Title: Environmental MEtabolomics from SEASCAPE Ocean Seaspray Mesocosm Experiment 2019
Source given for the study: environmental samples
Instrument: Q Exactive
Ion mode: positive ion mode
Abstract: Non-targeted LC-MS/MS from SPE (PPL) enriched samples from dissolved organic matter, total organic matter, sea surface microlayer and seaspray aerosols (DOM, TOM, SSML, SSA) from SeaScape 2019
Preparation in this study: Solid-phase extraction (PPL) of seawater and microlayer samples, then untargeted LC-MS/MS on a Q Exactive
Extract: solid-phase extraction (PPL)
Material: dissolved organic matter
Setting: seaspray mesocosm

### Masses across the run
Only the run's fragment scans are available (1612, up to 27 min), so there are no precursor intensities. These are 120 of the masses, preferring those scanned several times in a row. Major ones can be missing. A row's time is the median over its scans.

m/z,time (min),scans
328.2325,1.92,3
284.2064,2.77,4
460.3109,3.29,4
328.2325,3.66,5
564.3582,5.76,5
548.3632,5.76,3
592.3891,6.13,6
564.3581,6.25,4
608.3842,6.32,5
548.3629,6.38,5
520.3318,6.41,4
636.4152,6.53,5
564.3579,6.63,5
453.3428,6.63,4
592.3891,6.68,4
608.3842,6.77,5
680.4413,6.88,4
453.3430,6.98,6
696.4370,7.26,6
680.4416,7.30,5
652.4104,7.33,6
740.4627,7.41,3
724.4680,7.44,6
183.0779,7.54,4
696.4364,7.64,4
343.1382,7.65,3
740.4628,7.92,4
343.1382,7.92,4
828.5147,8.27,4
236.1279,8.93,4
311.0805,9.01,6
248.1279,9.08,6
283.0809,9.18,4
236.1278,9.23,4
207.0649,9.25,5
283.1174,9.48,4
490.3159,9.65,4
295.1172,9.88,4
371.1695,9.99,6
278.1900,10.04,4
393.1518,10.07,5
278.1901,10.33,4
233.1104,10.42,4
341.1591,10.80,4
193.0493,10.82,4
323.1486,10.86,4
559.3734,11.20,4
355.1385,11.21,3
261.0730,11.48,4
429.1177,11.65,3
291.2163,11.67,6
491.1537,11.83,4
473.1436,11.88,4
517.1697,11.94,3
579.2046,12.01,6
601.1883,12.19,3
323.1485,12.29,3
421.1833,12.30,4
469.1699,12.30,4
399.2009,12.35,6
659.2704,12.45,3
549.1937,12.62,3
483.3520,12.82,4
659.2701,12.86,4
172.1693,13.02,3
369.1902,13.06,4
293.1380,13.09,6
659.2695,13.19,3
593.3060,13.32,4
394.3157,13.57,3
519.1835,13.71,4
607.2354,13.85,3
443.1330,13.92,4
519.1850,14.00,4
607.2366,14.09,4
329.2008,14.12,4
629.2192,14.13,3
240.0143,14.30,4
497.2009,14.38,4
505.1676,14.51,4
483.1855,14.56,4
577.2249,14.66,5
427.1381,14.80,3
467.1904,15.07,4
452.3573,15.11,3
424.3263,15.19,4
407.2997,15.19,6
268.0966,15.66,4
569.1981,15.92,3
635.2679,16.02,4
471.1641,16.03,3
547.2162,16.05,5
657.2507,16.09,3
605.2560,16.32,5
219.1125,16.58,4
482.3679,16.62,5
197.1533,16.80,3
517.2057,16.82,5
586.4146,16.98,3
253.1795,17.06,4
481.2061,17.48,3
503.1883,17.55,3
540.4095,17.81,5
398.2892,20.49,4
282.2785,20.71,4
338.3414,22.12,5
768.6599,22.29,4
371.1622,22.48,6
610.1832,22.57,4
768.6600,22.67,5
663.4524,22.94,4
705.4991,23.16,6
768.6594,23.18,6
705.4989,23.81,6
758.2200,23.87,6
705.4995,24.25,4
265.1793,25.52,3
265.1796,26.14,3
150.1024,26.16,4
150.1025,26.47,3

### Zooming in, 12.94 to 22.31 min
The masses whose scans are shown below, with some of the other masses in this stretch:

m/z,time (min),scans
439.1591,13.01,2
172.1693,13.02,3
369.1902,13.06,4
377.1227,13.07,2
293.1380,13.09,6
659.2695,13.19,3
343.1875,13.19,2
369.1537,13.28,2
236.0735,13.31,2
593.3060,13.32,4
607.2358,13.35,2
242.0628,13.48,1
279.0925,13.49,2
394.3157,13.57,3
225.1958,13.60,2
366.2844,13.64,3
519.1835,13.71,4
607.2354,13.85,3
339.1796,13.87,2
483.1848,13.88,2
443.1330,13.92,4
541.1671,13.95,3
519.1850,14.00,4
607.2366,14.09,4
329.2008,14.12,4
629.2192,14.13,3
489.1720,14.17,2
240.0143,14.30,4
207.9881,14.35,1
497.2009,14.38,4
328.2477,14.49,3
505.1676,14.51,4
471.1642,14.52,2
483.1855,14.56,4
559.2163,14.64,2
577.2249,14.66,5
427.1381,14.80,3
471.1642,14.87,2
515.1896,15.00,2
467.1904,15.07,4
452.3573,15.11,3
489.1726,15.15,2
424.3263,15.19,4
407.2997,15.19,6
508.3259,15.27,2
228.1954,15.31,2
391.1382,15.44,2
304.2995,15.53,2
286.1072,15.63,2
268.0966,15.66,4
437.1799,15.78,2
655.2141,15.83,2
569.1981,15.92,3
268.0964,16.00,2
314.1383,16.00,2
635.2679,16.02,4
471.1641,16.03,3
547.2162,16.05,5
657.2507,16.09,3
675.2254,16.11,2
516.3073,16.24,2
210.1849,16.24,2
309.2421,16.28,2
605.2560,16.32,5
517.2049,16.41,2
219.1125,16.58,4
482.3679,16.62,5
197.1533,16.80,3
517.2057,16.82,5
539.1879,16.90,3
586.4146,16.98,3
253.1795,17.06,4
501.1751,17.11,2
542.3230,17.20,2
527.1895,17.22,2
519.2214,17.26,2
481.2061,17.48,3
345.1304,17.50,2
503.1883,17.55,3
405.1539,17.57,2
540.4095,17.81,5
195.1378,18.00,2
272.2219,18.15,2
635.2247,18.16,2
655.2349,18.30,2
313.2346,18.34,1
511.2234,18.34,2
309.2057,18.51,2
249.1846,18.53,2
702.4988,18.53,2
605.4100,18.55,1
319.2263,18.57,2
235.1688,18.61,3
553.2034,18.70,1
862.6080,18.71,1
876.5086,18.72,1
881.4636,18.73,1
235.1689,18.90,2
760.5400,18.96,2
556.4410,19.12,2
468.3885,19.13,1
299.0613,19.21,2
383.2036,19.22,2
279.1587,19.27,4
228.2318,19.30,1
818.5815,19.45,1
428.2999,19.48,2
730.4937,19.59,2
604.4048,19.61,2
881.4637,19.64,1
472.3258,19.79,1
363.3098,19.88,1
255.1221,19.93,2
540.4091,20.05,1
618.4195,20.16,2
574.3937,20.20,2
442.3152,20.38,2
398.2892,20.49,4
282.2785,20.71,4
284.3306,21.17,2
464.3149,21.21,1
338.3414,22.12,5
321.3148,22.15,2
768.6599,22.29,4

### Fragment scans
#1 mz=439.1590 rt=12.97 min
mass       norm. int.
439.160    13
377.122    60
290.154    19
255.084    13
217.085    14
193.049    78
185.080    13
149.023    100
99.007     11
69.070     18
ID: Ion C21H27O10+, likely [M+H]+ of C21H26O10; structure open. (p = 0.93).
Annotated peaks: 439.160 C21H27O10+ precursor; 377.122 C19H21O8+ (C2H6O2 lost); 217.085 C13H13O3+; 193.049 C10H9O4+; 185.080 C9H13O4+; 149.023 C8H5O3+; 99.007 C4H3O3+; 69.070 C5H9+

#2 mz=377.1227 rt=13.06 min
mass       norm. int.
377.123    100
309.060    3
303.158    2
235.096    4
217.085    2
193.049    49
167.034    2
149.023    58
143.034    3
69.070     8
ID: Ion formula probably C19H21O8+. (p = 0.75).
Annotated peaks: 377.123 C19H21O8+ precursor; 309.060 C14H13O8+ (C5H8 lost); 235.096 C13H15O4+; 193.049 C10H9O4+; 149.023 C8H5O3+; 143.034 C6H7O4+; 69.070 C5H9+

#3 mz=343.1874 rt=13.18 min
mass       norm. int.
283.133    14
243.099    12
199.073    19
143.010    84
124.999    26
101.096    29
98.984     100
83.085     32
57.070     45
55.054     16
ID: Ion C14H32O7P+, likely [M+H]+ of C14H31O7P; structure open. (p = 0.93). Class: Organic phosphoric acids and derivatives.
Annotated peaks: 243.099 C8H20O6P+; 199.073 C6H16O5P+; 143.010 C2H8O5P+; 124.999 C2H6O4P+; 101.096 C6H13O+; 98.984 H4O4P+; 83.085 C6H11+; 57.070 C4H9+; 55.054 C4H7+

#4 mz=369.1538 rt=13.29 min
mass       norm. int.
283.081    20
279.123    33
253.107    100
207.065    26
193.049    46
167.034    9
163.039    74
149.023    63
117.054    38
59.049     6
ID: Ion C18H25O8+, likely [M+H]+ of C18H24O8; structure open. (p = 0.92). Class: Benzene and substituted derivatives.
Annotated peaks: 283.081 C13H15O7+ (C5H10O lost); 279.123 C15H19O5+ (C3H6O3 lost); 253.107 C13H17O5+; 207.065 C11H11O4+; 193.049 C10H9O4+; 167.034 C8H7O4+; 163.039 C9H7O3+; 149.023 C8H5O3+; 117.054 C5H9O3+; 59.049 C3H7O+

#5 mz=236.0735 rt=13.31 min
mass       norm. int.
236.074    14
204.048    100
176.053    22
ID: Ion C12H14NO2S+, likely [M+H]+ of C12H13NO2S; structure open. (p = 0.99).
Annotated peaks: 236.074 C12H14NO2S+ precursor; 204.048 C11H10NOS+ (CH4O lost); 176.053 C10H10NS+ (C2H4O2 lost)

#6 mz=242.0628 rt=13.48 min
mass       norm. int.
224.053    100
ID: Ion C14H12NOS+, likely [M+H]+ of C14H11NOS; structure open. This scan alone may not settle the call. (p = 0.71).
Structure candidates for C14H11NOS [M+H]+, most likely first: 1,3-benzothiazol-2-yl(phenyl)methanol, OC(c1ccccc1)c1nc2ccccc2s1 (0.18); not listed (0.82)
Annotated peaks: 224.053 C14H10NS+ (H2O lost)

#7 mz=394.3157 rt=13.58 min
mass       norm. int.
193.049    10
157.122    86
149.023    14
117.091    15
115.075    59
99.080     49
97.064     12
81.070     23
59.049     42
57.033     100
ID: Ion C20H44NO6+, likely [M+NH4]+ of C20H40O6; structure open. (p = 0.94). Class: Organooxygen compounds.
Structure candidates for C20H40O6 [M+NH4]+, most likely first: C=CCOCC(C)OCC(C)OCC(C)OCC(C)OCC(C)OCC (in silico) (0.08); C=CCOC(C)COC(C)COC(C)COC(C)COC(C)COCC (in silico) (0.04); not listed (0.88)
Annotated peaks: 157.122 C9H17O2+; 117.091 C6H13O2+; 115.075 C6H11O2+; 99.080 C6H11O+; 97.064 C6H9O+; 81.070 C6H9+; 59.049 C3H7O+; 57.033 C3H5O+

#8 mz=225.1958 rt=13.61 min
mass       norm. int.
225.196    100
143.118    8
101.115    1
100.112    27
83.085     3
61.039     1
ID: C13H24N2O, seen as [M+H]+; assigned to Dicyclohexylurea, O=C(NC1CCCCC1)NC1CCCCC1. (p = 0.98). Class: Organic carbonic acids and derivatives.
Structure candidates for C13H24N2O [M+H]+, most likely first: Dicyclohexylurea, O=C(NC1CCCCC1)NC1CCCCC1 (0.98); not listed (0.02)
Annotated peaks: 225.196 C13H25N2O+ precursor; 143.118 C7H15N2O+ from *NC(=O)NC1CCCCC1; 100.112 C6H14N+ from *NC1CCCCC1; 83.085 C6H11+ from *C1CCCCC1

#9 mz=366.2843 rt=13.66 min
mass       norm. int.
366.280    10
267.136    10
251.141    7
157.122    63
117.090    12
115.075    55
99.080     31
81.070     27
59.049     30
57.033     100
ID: Ion C18H40NO6+, likely [M+NH4]+ of C18H36O6; structure open. (p = 0.95).
Structure candidates for C18H36O6 [M+NH4]+, most likely first: C=CCOCC(C)OCC(C)OCC(C)OCC(C)OCC(C)O (0.38); C=CCOC(C)COC(C)COC(C)COC(C)COC(C)CO (0.17); CC1COC(C)COC(C)COC(C)COC(C)COC(C)CO1 (0.16); not listed (0.29)
Annotated peaks: 366.280 C18H40NO6+ precursor; 157.122 C9H17O2+; 117.090 C6H13O2+; 115.075 C6H11O2+; 99.080 C6H11O+; 81.070 C6H9+; 59.049 C3H7O+; 57.033 C3H5O+

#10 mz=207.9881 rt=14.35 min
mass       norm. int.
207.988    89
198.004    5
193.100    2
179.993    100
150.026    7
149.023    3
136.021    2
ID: The ion is C9H6NOS2+. (p = 0.97). Class: Benzothiazoles. Possibly formed in the source.
Annotated peaks: 207.988 C9H6NOS2+ precursor; 179.993 C8H6NS2+ (CO lost)

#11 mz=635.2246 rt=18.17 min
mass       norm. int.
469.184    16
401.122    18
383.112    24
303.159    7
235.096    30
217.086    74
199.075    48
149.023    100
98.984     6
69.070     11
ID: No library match. Formula candidates: C31H40O12P+ 0.18. Low-mass fragments fit 69.070 C5H9+.

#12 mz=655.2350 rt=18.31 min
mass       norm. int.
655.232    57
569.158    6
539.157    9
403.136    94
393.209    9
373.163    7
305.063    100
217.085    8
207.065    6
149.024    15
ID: Ion formula probably C32H40NaO13+. (p = 0.69).
Annotated peaks: 655.232 C32H40NaO13+ precursor; 403.136 C19H24NaO8+; 373.163 C21H25O6+; 305.063 C13H14NaO7+; 217.085 C13H13O3+; 207.065 C11H11O4+; 149.024 C8H5O3+

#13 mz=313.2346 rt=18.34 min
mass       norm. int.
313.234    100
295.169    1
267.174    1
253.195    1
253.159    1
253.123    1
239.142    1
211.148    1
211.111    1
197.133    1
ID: The ion is C16H34NaO4+. Another ion of the same compound would help confirm this.

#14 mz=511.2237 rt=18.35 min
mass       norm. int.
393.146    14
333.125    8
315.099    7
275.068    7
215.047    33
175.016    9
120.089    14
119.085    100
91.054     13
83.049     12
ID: Ion formula probably C29H36O6P+. (p = 0.78).
Structure candidates for C29H35O6P [M+H]+, most likely first: CC(C)(c1ccccc1)c1ccc(OP2(=O)OCC(CO)(CO)CO2)c(C(C)(C)c2ccccc2)c1 (in silico) (0.10); not listed (0.90)
Annotated peaks: 393.146 C20H26O6P+; 333.125 C18H22O4P+; 315.099 C14H20O6P+; 275.068 C11H16O6P+; 215.047 C9H12O4P+; 175.016 C6H8O4P+; 119.085 C9H11+; 91.054 C7H7+; 83.049 C5H7O+

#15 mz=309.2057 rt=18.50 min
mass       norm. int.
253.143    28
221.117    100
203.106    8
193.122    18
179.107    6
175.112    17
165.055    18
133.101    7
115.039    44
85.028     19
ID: Ion C18H29O4+, likely [M+H]+ of C18H28O4; structure open. (p = 0.83).
Annotated peaks: 253.143 C14H21O4+ (C4H8 lost); 221.117 C13H17O3+ (C5H12O lost); 193.122 C12H17O2+; 179.107 C11H15O2+; 175.112 C12H15O+; 165.055 C9H9O3+; 133.101 C10H13+; 115.039 C5H7O3+; 85.028 C4H5O2+

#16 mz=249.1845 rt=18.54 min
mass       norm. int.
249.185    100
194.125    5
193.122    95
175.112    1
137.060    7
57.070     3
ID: Likely 3',5'-Bis(tert-butyl)-4'-hydroxyacetophenone, CC(=O)c1cc(C(C)(C)C)c(O)c(C(C)(C)C)c1 (C16H24O2, [M+H]+). (p = 0.75).
Structure candidates for C16H24O2 [M+H]+, most likely first: 3',5'-Bis(tert-butyl)-4'-hydroxyacetophenone, CC(=O)c1cc(C(C)(C)C)c(O)c(C(C)(C)C)c1 (0.75); 1-(3,5-ditert-butyl-2-hydroxyphenyl)ethanone, CC(=O)c1cc(C(C)(C)C)cc(C(C)(C)C)c1O (0.03); 7-tert-butyl-2,2,8-trimethyl-3,4-dihydrochromen-6-ol, Cc1c2c(cc(O)c1C(C)(C)C)CCC(C)(C)O2 (0.03); not listed (0.19)
Annotated peaks: 249.185 C16H25O2+ precursor; 193.122 C12H17O2+ from *c1cc(C(C)=O)cc(C(C)(C)C)c1O; 137.060 C8H9O2+

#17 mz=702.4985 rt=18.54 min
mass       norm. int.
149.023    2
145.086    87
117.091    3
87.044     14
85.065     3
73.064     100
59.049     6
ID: Ion formula probably C34H72NO13+. (p = 0.68).
Annotated peaks: 145.086 C7H13O3+; 87.044 C4H7O2+; 73.064 C4H9O+; 59.049 C3H7O+

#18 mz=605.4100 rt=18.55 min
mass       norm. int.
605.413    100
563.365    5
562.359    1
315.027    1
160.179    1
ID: Ion formula probably C39H58O3P+. (p = 0.52).
Structure candidates for C39H57O3P [M+H]+, most likely first: tris[4-methoxy-3,5-di(propan-2-yl)phenyl]phosphane, COc1c(C(C)C)cc(P(c2cc(C(C)C)c(OC)c(C(C)C)c2)c2cc(C(C)C)c(OC)c(C(C)C)c2)cc1C(C)C (0.26); not listed (0.74)
Annotated peaks: 605.413 C39H58O3P+ precursor; 563.365 C36H52O3P+ (C3H6 lost)

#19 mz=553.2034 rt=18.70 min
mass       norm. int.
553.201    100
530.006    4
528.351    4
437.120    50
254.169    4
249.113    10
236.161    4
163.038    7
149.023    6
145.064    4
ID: Ion formula probably C28H34NaO10+. (p = 0.70).
Annotated peaks: 553.201 C28H34NaO10+ precursor; 437.120 C22H22NaO8+; 163.038 C9H7O3+; 149.023 C8H5O3+; 145.064 C10H9O+

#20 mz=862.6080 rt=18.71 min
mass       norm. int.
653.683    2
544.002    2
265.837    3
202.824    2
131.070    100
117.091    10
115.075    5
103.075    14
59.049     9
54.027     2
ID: Ion formula probably C42H88NO16+. (p = 0.57).
Structure candidates for C42H84O16 [M+NH4]+, most likely first: CC(O)COC(C)COC(C)COC(C)COC(C)COC(C)COC(C)COC(C)COC(C)COC(C)COC(C)COC(C)COC(C)COC(C)C(=O)O (in silico) (0.08); CC(O)COC(C)COC(C)COC(C)COC(C)COC(C)COC(C)COC(C)COC(C)COC(C)COC(C)COC(C)COC(C)COCCC(=O)O (0.05); not listed (0.87)
Annotated peaks: 131.070 C6H11O3+; 117.091 C6H13O2+; 115.075 C6H11O2+; 103.075 C5H11O2+; 59.049 C3H7O+

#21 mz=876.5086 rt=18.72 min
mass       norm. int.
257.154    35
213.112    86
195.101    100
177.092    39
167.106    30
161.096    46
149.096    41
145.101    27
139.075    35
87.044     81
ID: Likely pectenotoxin 2, CC1=CC(C)CC2(C)CCC(O2)C23CCC(C)(CC(O2)C2OC(C)(CC2=O)C(O)C2CCC4(CCCC(O4)C(C)C(=O)OC4CC(C5(O)OCCC(C)C5O)OC4C=C1)O2)O3 or a close isomer (C47H70O14, [M+NH4]+). (p = 0.89).
Structure candidates for C47H70O14 [M+NH4]+, most likely first: pectenotoxin 2, CC1=CC(C)CC2(C)CCC(O2)C23CCC(C)(CC(O2)C2OC(C)(CC2=O)C(O)C2CCC4(CCCC(O4)C(C)C(=O)OC4CC(C5(O)OCCC(C)C5O)OC4C=C1)O2)O3 (0.34); CC1=CC(C)CC2(C)CCC(O2)C23CCC(C)(CC(O2)C2OC(C)(CC2=O)C2OC4(CCCC(O4)C(C)C(=O)OC4CC(C5(O)OCCC(C)C5O)OC4C=C1)CCC2O)O3 (0.06); not listed (0.60)
Annotated peaks: 257.154 C17H21O2+; 213.112 C11H17O4+; 195.101 C11H15O3+; 167.106 C10H15O2+; 161.096 C11H13O+; 149.096 C10H13O+; 145.101 C11H13+; 139.075 C8H11O2+; 87.044 C4H7O2+

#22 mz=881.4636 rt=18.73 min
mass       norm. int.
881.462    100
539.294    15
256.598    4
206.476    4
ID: Appears at about the same time as scan 21, and the two masses fit one molecule, C47H70O14, as [M+NH4]+ there and [M+Na]+ here. That would make the ion C47H70NaO14+.

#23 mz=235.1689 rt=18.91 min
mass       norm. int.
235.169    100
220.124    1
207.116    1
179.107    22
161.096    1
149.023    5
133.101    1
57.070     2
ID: Likely 3,5-Ditert-butyl-4-hydroxybenzaldehyde, CC(C)(C)c1cc(C=O)cc(C(C)(C)C)c1O (C15H22O2, [M+H]+). (p = 0.73).
Structure candidates for C15H22O2 [M+H]+, most likely first: 3,5-Ditert-butyl-4-hydroxybenzaldehyde, CC(C)(C)c1cc(C=O)cc(C(C)(C)C)c1O (0.73); 3,5-Di-tert-butylsalicylaldehyde, CC(C)(C)c1cc(C=O)c(O)c(C(C)(C)C)c1 (0.19); not listed (0.08)
Annotated peaks: 235.169 C15H23O2+ precursor; 179.107 C11H15O2+ from *c1cc(C=O)cc(C(C)(C)C)c1O; 57.070 C4H9+ from *C(C)(C)C

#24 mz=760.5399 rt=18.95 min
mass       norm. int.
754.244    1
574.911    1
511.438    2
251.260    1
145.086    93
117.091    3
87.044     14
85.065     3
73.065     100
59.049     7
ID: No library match. No formula scored well. Low-mass fragments fit 145.086 C7H13O3+, 87.044 C4H7O2+, 73.065 C4H9O+, 59.049 C3H7O+.

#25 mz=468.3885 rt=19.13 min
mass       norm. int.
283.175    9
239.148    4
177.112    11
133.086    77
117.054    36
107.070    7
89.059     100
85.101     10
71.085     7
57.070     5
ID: Ion C24H54NO7+, likely [M+NH4]+ of C24H50O7; structure open. (p = 0.81). Class: Organooxygen compounds.
Structure candidates for C24H50O7 [M+NH4]+, most likely first: Hexaethylene glycol monododecyl ether, CCCCCCCCCCCCOCCOCCOCCOCCOCCOCCO (0.38); CCCCCCCCCCC(C)OCCOCCOCCOCCOCCOCCO (in silico) (0.05); not listed (0.57)
Annotated peaks: 283.175 C12H27O7+; 117.054 C5H9O3+; 107.070 C4H11O3+; 85.101 C6H13+; 71.085 C5H11+; 57.070 C4H9+

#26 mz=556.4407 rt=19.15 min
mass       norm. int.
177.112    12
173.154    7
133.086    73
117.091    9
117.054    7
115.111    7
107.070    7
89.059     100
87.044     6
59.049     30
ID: [M+NH4]+ of C28H58O9; a weak lead is Octaethylene glycol monododecyl ether, CCCCCCCCCCCCOCCOCCOCCOCCOCCOCCOCCOCCO or something close to it. (p = 0.65). Class: Organooxygen compounds.
Annotated peaks: 177.112 C8H17O4+; 173.154 C10H21O2+; 133.086 C6H13O3+; 117.091 C6H13O2+; 117.054 C5H9O3+; 115.111 C7H15O+; 107.070 C4H11O3+; 89.059 C4H9O2+; 87.044 C4H7O2+; 59.049 C3H7O+

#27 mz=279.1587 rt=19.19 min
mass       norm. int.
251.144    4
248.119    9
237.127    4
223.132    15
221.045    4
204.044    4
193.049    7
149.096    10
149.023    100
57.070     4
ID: Ion C16H23O4+, likely [M+H]+ of C16H22O4; structure open. (p = 0.90). Class: Benzene and substituted derivatives.
Structure candidates for C16H22O4 [M+H]+, most likely first: Octyl hydrogen phthalate, CCCCCCCCOC(=O)c1ccccc1C(=O)O (0.10); Dibutyl phthalate, CCCCOC(=O)c1ccccc1C(=O)OCCCC (0.09); Diisobutyl phthalate, CC(C)COC(=O)c1ccccc1C(=O)OCC(C)C (0.08); not listed (0.73)
Annotated peaks: 223.132 C13H19O3+ (C3H4O lost); 193.049 C10H9O4+ (C6H14 lost); 149.096 C10H13O+; 149.023 C8H5O3+; 57.070 C4H9+

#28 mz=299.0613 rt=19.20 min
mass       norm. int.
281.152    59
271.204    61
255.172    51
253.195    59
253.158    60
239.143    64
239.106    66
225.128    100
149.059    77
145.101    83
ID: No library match. No formula scored well.

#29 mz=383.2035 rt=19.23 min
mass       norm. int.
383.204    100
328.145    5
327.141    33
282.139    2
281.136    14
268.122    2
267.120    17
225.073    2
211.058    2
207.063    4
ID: Likely Tributyl citrate, CCCCOC(=O)CC(O)(CC(=O)OCCCC)C(=O)OCCCC (C18H32O7, [M+Na]+). (p = 0.86). Class: Carboxylic acids and derivatives.
Structure candidates for C18H32O7 [M+Na]+, most likely first: Tributyl citrate, CCCCOC(=O)CC(O)(CC(=O)OCCCC)C(=O)OCCCC (0.86); tris(2-methylpropyl) 2-hydroxypropane-1,2,3-tricarboxylate, CC(C)COC(=O)CC(O)(CC(=O)OCC(C)C)C(=O)OCC(C)C (0.06); not listed (0.08)
Annotated peaks: 383.204 C18H32NaO7+ precursor; 327.141 C14H24NaO7+ (C4H8 lost); 281.136 C13H22NaO5+; 267.120 C12H20NaO5+; 225.073 C9H14NaO5+; 211.058 C8H12NaO5+; 207.063 C9H12NaO4+

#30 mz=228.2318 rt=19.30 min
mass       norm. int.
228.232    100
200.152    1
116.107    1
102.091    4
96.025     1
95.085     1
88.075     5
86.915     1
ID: Likely Tetradecanamide, CCCCCCCCCCCCCC(N)=O or a close isomer (C14H29NO, [M+H]+). (p = 0.73). Class: Fatty Acyls.
Annotated peaks: 228.232 C14H30NO+ precursor; 116.107 C6H14NO+; 102.091 C5H12NO+; 95.085 C7H11+; 88.075 C4H10NO+

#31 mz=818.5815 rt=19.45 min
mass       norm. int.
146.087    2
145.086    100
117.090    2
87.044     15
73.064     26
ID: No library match. No formula scored well. Low-mass fragments fit 145.086 C7H13O3+, 87.044 C4H7O2+, 73.064 C4H9O+.

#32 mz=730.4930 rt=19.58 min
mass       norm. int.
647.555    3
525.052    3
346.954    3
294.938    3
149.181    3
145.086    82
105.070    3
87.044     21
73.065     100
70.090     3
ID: Ion formula probably C35H72NO14+. (p = 0.50).
Annotated peaks: 145.086 C7H13O3+; 87.044 C4H7O2+; 73.065 C4H9O+

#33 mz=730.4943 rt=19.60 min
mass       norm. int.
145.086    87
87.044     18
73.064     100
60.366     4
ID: Ion formula probably C35H72NO14+. (p = 0.50).
Annotated peaks: 145.086 C7H13O3+; 87.044 C4H7O2+; 73.064 C4H9O+

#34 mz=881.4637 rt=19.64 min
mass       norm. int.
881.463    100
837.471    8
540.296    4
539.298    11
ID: Ion C47H70NaO14+, likely [M+Na]+ of C47H70O14; structure open.

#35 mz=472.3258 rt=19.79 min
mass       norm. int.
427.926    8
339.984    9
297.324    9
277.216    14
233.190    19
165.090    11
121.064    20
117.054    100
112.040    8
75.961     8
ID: Ion C25H46NO7+, likely [M+NH4]+ of C25H42O7; structure open. (p = 0.88).
Structure candidates for C25H42O7 [M+NH4]+, most likely first: CCCCCCCCc1ccc(OCCOCCOCCOCCOCC(=O)OC)cc1 (0.13); not listed (0.87)
Annotated peaks: 277.216 C18H29O2+; 233.190 C16H25O+; 165.090 C10H13O2+; 121.064 C8H9O+; 117.054 C5H9O3+

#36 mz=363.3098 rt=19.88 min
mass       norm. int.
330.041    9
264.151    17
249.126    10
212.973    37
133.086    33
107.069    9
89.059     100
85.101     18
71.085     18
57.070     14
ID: Likely 3,6,9,12-Tetraoxatetracosan-1-ol, CCCCCCCCCCCCOCCOCCOCCOCCO or a close isomer (C20H42O5, [M+H]+). (p = 0.73). Class: Organooxygen compounds.
Structure candidates for C20H42O5 [M+H]+, most likely first: 3,6,9,12-Tetraoxatetracosan-1-ol, CCCCCCCCCCCCOCCOCCOCCOCCO (0.12); not listed (0.88)
Annotated peaks: 107.069 C4H11O3+; 85.101 C6H13+; 71.085 C5H11+; 57.070 C4H9+

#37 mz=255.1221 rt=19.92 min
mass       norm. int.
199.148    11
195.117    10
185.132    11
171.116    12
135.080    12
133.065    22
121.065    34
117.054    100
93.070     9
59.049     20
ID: The ion is C13H19O5+. This scan alone may not settle the call. (p = 0.96).
Annotated peaks: 135.080 C9H11O+; 133.065 C9H9O+; 121.065 C8H9O+; 117.054 C5H9O3+; 93.070 C7H9+; 59.049 C3H7O+

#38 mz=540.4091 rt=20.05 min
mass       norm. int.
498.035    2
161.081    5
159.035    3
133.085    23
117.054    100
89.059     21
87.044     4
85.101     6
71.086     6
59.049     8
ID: Likely CCCCCCCCCCCCOCCOCCOCCOCCOCCOCCOCC(=O)OC or a close isomer (C27H54O9, [M+NH4]+). (p = 0.74). Class: Carboxylic acids and derivatives.
Annotated peaks: 161.081 C7H13O4+; 133.085 C6H13O3+; 117.054 C5H9O3+; 89.059 C4H9O2+; 87.044 C4H7O2+; 85.101 C6H13+; 71.086 C5H11+; 59.049 C3H7O+

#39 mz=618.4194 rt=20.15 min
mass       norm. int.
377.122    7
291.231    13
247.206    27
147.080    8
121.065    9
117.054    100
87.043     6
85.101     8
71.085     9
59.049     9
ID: [M+NH4]+ of C32H56O10; a weak lead is CCCCCCCCCc1ccc(OCCOCCOCCOCCOCCOCCOCCOCC(=O)OC)cc1 or something close to it. (p = 0.53). Class: Phenol ethers.
Structure candidates for C32H56O10 [M+NH4]+, most likely first: CCCCCCCCCc1ccc(OCCOCCOCCOCCOCCOCCOCCOCC(=O)OC)cc1 (0.35); CCCCCCCCCc1ccc(OCCOCCOCCOCCOCCOCCOCCOCCC(=O)O)cc1 (0.07); not listed (0.58)
Annotated peaks: 291.231 C19H31O2+; 247.206 C17H27O+; 147.080 C10H11O+; 121.065 C8H9O+; 117.054 C5H9O3+; 87.043 C4H7O2+; 85.101 C6H13+; 71.085 C5H11+; 59.049 C3H7O+

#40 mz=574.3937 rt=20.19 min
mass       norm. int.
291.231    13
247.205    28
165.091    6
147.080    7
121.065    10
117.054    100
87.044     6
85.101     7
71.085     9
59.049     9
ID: [M+NH4]+ of C30H52O9; a weak lead is CCCCCCCCCc1ccc(OCCOCCOCCOCCOCCOCCOCC(=O)OC)cc1 or something close to it. (p = 0.53). Class: Phenol ethers.
Structure candidates for C30H52O9 [M+NH4]+, most likely first: CCCCCCCCCc1ccc(OCCOCCOCCOCCOCCOCCOCC(=O)OC)cc1 (0.41); CCCCCCCCCc1ccc(OCCOCCOCCOCCOCCOCCOCCC(=O)O)cc1 (0.19); not listed (0.40)
Annotated peaks: 291.231 C19H31O2+; 247.205 C17H27O+; 165.091 C10H13O2+; 147.080 C10H11O+; 121.065 C8H9O+; 117.054 C5H9O3+; 87.044 C4H7O2+; 85.101 C6H13+; 71.085 C5H11+; 59.049 C3H7O+

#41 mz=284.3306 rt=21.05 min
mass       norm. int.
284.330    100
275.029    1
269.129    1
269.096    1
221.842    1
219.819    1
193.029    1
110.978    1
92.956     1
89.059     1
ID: Ion formula probably C19H42N+.

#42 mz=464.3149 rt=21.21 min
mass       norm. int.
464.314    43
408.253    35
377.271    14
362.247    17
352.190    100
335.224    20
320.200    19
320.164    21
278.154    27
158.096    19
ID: The ion is C30H42NO3+. (p = 0.92).
Annotated peaks: 464.314 C30H42NO3+ precursor; 408.253 C26H34NO3+ (C4H8 lost); 377.271 C26H35NO+•; 362.247 C25H32NO+; 352.190 C22H26NO3+; 335.224 C23H29NO+•; 320.200 C22H26NO+; 320.164 C21H22NO2+; 278.154 C19H20NO+; 158.096 C11H12N+

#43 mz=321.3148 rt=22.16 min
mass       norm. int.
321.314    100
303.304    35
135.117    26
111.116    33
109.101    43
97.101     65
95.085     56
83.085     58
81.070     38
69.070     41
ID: The ion is C22H41O+. (p = 1.00). Class: Fatty Acyls.
Annotated peaks: 321.314 C22H41O+ precursor; 303.304 C22H39+ (H2O lost); 135.117 C10H15+; 111.116 C8H15+; 109.101 C8H13+; 97.101 C7H13+; 95.085 C7H11+; 83.085 C6H11+; 81.070 C6H9+; 69.070 C5H9+

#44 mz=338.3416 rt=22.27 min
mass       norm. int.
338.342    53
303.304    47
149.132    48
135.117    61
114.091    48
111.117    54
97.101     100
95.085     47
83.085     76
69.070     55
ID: Lipid FA 22:1 amide (C22H43NO, [M+H]+), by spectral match. The chain is known only by its carbons and double bonds.
Annotated peaks: 338.342 C22H44NO+ precursor; 303.304 C22H39+ (H2O + NH3 lost); 149.132 C11H17+; 135.117 C10H15+; 114.091 C6H12NO+; 111.117 C8H15+; 97.101 C7H13+; 95.085 C7H11+; 83.085 C6H11+; 69.070 C5H9+

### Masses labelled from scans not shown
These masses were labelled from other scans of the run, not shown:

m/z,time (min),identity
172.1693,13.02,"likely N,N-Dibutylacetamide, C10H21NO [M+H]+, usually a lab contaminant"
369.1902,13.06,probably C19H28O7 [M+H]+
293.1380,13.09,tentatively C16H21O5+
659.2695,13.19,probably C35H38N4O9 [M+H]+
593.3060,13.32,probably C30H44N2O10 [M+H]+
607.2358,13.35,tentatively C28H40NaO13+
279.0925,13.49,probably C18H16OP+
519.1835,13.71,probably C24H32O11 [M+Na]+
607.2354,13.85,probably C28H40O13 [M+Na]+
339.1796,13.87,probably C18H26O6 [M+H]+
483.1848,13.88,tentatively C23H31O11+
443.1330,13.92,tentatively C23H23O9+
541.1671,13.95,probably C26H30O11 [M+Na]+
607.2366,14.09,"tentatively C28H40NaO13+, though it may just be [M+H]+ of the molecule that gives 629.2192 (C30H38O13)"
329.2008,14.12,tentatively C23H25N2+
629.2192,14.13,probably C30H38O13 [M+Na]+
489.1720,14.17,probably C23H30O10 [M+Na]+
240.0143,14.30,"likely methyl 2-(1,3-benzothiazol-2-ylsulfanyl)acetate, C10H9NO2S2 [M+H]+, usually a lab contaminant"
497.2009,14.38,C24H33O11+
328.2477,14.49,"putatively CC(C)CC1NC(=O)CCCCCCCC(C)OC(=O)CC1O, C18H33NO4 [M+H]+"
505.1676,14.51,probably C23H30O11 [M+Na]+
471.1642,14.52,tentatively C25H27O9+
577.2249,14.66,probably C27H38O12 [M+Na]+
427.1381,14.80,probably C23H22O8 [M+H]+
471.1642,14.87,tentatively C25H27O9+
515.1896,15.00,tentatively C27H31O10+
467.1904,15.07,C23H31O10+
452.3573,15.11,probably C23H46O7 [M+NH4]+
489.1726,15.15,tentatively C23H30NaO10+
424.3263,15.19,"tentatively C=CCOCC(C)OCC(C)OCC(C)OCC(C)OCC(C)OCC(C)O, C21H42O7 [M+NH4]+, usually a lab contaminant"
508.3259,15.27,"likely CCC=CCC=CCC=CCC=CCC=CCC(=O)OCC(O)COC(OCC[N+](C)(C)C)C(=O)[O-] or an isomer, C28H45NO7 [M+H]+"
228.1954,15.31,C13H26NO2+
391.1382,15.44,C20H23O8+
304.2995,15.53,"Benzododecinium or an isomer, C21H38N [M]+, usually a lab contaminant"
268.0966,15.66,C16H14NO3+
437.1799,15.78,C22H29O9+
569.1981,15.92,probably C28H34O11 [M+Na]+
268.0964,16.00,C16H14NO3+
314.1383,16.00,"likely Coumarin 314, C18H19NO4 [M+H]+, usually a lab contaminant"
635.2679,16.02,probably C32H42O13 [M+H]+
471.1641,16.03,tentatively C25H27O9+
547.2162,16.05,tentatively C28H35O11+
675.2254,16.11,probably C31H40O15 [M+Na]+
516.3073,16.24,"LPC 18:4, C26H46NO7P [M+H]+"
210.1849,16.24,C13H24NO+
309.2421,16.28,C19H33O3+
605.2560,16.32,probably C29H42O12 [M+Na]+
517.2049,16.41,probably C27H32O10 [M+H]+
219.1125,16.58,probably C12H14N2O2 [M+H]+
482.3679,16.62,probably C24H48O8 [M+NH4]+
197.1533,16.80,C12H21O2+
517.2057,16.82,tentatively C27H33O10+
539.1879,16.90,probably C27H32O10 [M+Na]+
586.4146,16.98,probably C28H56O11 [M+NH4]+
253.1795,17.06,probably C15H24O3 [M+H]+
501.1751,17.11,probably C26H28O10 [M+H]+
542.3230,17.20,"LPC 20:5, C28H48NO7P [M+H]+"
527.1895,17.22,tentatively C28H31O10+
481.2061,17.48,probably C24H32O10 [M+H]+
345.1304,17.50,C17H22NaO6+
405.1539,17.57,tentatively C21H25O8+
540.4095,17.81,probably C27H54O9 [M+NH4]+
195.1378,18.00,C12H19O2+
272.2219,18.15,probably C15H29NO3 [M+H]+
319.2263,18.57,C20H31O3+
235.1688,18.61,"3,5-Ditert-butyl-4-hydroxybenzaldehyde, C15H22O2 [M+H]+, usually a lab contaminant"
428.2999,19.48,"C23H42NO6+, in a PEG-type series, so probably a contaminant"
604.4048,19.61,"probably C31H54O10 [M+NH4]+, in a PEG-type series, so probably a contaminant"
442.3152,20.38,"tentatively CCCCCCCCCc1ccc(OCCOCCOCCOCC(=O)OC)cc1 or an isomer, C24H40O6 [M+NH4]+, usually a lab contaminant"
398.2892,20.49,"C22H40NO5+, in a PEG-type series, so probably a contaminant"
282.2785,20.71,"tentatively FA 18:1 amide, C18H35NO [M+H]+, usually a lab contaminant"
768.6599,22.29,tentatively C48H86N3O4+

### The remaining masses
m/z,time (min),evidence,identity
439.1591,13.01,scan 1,probably C21H26O10 [M+H]+
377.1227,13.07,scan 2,tentatively C19H21O8+
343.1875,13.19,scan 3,probably C14H31O7P [M+H]+
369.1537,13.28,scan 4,probably C18H24O8 [M+H]+
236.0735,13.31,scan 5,probably C12H13NO2S [M+H]+
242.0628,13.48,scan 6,probably C14H11NOS [M+H]+
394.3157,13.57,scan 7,probably C20H40O6 [M+NH4]+
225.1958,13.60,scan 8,"Dicyclohexylurea, C13H24N2O [M+H]+, usually a lab contaminant"
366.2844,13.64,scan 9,probably C18H36O6 [M+NH4]+
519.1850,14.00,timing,probably [M+H]+ of the molecule that gives 541.1671 (C26H30O11)
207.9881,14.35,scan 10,C9H6NOS2+
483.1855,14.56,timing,probably [M+H]+ of the molecule that gives 505.1676 (C23H30O11)
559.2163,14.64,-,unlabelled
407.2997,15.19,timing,"probably [M+H]+ of the molecule that gives 424.3263 (tentatively C=CCOCC(C)OCC(C)OCC(C)OCC(C)OCC(C)OCC(C)O), usually a lab contaminant"
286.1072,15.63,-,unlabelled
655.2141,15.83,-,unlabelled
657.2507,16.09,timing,probably [M+Na]+ of the molecule that gives 635.2679 (C32H42O13)
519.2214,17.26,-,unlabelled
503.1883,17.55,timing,probably [M+Na]+ of the molecule that gives 481.2061 (C24H32O10)
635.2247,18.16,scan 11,unlabelled
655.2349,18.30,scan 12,tentatively C32H40NaO13+
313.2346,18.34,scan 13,probably C16H34NaO4+
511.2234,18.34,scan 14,tentatively C29H36O6P+
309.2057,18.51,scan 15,probably C18H28O4 [M+H]+
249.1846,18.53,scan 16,"likely 3',5'-Bis(tert-butyl)-4'-hydroxyacetophenone, C16H24O2 [M+H]+, usually a lab contaminant"
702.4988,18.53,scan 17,tentatively C34H72NO13+
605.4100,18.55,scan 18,tentatively C39H58O3P+
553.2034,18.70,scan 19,tentatively C28H34NaO10+
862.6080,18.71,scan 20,tentatively C42H88NO16+
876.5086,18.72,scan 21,"likely pectenotoxin 2 or an isomer, C47H70O14 [M+NH4]+"
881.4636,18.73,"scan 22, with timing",probably [M+Na]+ of the molecule that gives 876.5086 (likely pectenotoxin 2 or an isomer)
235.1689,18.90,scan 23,"likely 3,5-Ditert-butyl-4-hydroxybenzaldehyde, C15H22O2 [M+H]+, usually a lab contaminant"
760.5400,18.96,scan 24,unlabelled
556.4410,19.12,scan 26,"tentatively Octaethylene glycol monododecyl ether or an isomer, C28H58O9 [M+NH4]+, usually a lab contaminant"
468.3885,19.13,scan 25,probably C24H50O7 [M+NH4]+
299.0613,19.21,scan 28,unlabelled
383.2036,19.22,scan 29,"likely Tributyl citrate, C18H32O7 [M+Na]+, usually a lab contaminant"
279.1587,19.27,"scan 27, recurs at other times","probably C16H22O4 [M+H]+ (perhaps background, or a peak's tail)"
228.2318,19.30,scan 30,"likely Tetradecanamide or an isomer, C14H29NO [M+H]+, usually a lab contaminant"
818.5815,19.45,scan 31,unlabelled
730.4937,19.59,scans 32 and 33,tentatively C35H72NO14+
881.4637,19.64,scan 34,probably C47H70O14 [M+Na]+
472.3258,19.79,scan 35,"probably C25H42O7 [M+NH4]+, in a PEG-type series, so probably a contaminant"
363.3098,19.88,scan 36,"likely 3,6,9,12-Tetraoxatetracosan-1-ol or an isomer, C20H42O5 [M+H]+, usually a lab contaminant"
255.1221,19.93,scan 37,probably C13H19O5+
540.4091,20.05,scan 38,"likely CCCCCCCCCCCCOCCOCCOCCOCCOCCOCCOCC(=O)OC or an isomer, C27H54O9 [M+NH4]+, usually a lab contaminant"
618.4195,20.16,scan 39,"tentatively CCCCCCCCCc1ccc(OCCOCCOCCOCCOCCOCCOCCOCC(=O)OC)cc1 or an isomer, C32H56O10 [M+NH4]+, usually a lab contaminant"
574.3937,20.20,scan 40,"tentatively CCCCCCCCCc1ccc(OCCOCCOCCOCCOCCOCCOCC(=O)OC)cc1 or an isomer, C30H52O9 [M+NH4]+, usually a lab contaminant"
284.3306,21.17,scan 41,tentatively C19H42N+
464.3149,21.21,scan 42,C30H42NO3+
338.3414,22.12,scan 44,"putatively FA 22:1 amide, C22H43NO [M+H]+, usually a lab contaminant"
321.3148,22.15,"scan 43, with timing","probably [M+H-NH3]+ of the molecule that gives 338.3414 (putatively FA 22:1 amide), usually a lab contaminant"

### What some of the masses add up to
- At 13.95 min, 2 masses probably come from one molecule, C26H30O11: 541.1671 [M+Na]+ and 519.1850 [M+H]+.
- At 14.51 min, 2 masses probably come from one molecule, C23H30O11: 505.1676 [M+Na]+ and 483.1855 [M+H]+.
- At 15.19 min, 2 masses probably come from one molecule, tentatively C=CCOCC(C)OCC(C)OCC(C)OCC(C)OCC(C)OCC(C)O (C21H42O7), usually a lab contaminant: 424.3263 [M+NH4]+ and 407.2997 [M+H]+.
- At 16.02 min, 2 masses probably come from one molecule, C32H42O13: 635.2679 [M+H]+ and 657.2507 [M+Na]+.
- At 17.48 min, 2 masses probably come from one molecule, C24H32O10: 481.2061 [M+H]+ and 503.1883 [M+Na]+.
- At 18.72 min, 2 masses probably come from one molecule, likely pectenotoxin 2 or an isomer (C47H70O14): 876.5086 [M+NH4]+ and 881.4636 [M+Na]+.
- At 22.12 min, 2 masses probably come from one molecule, putatively FA 22:1 amide (C22H43NO), usually a lab contaminant: 338.3414 [M+H]+ and 321.3148 [M+H-NH3]+.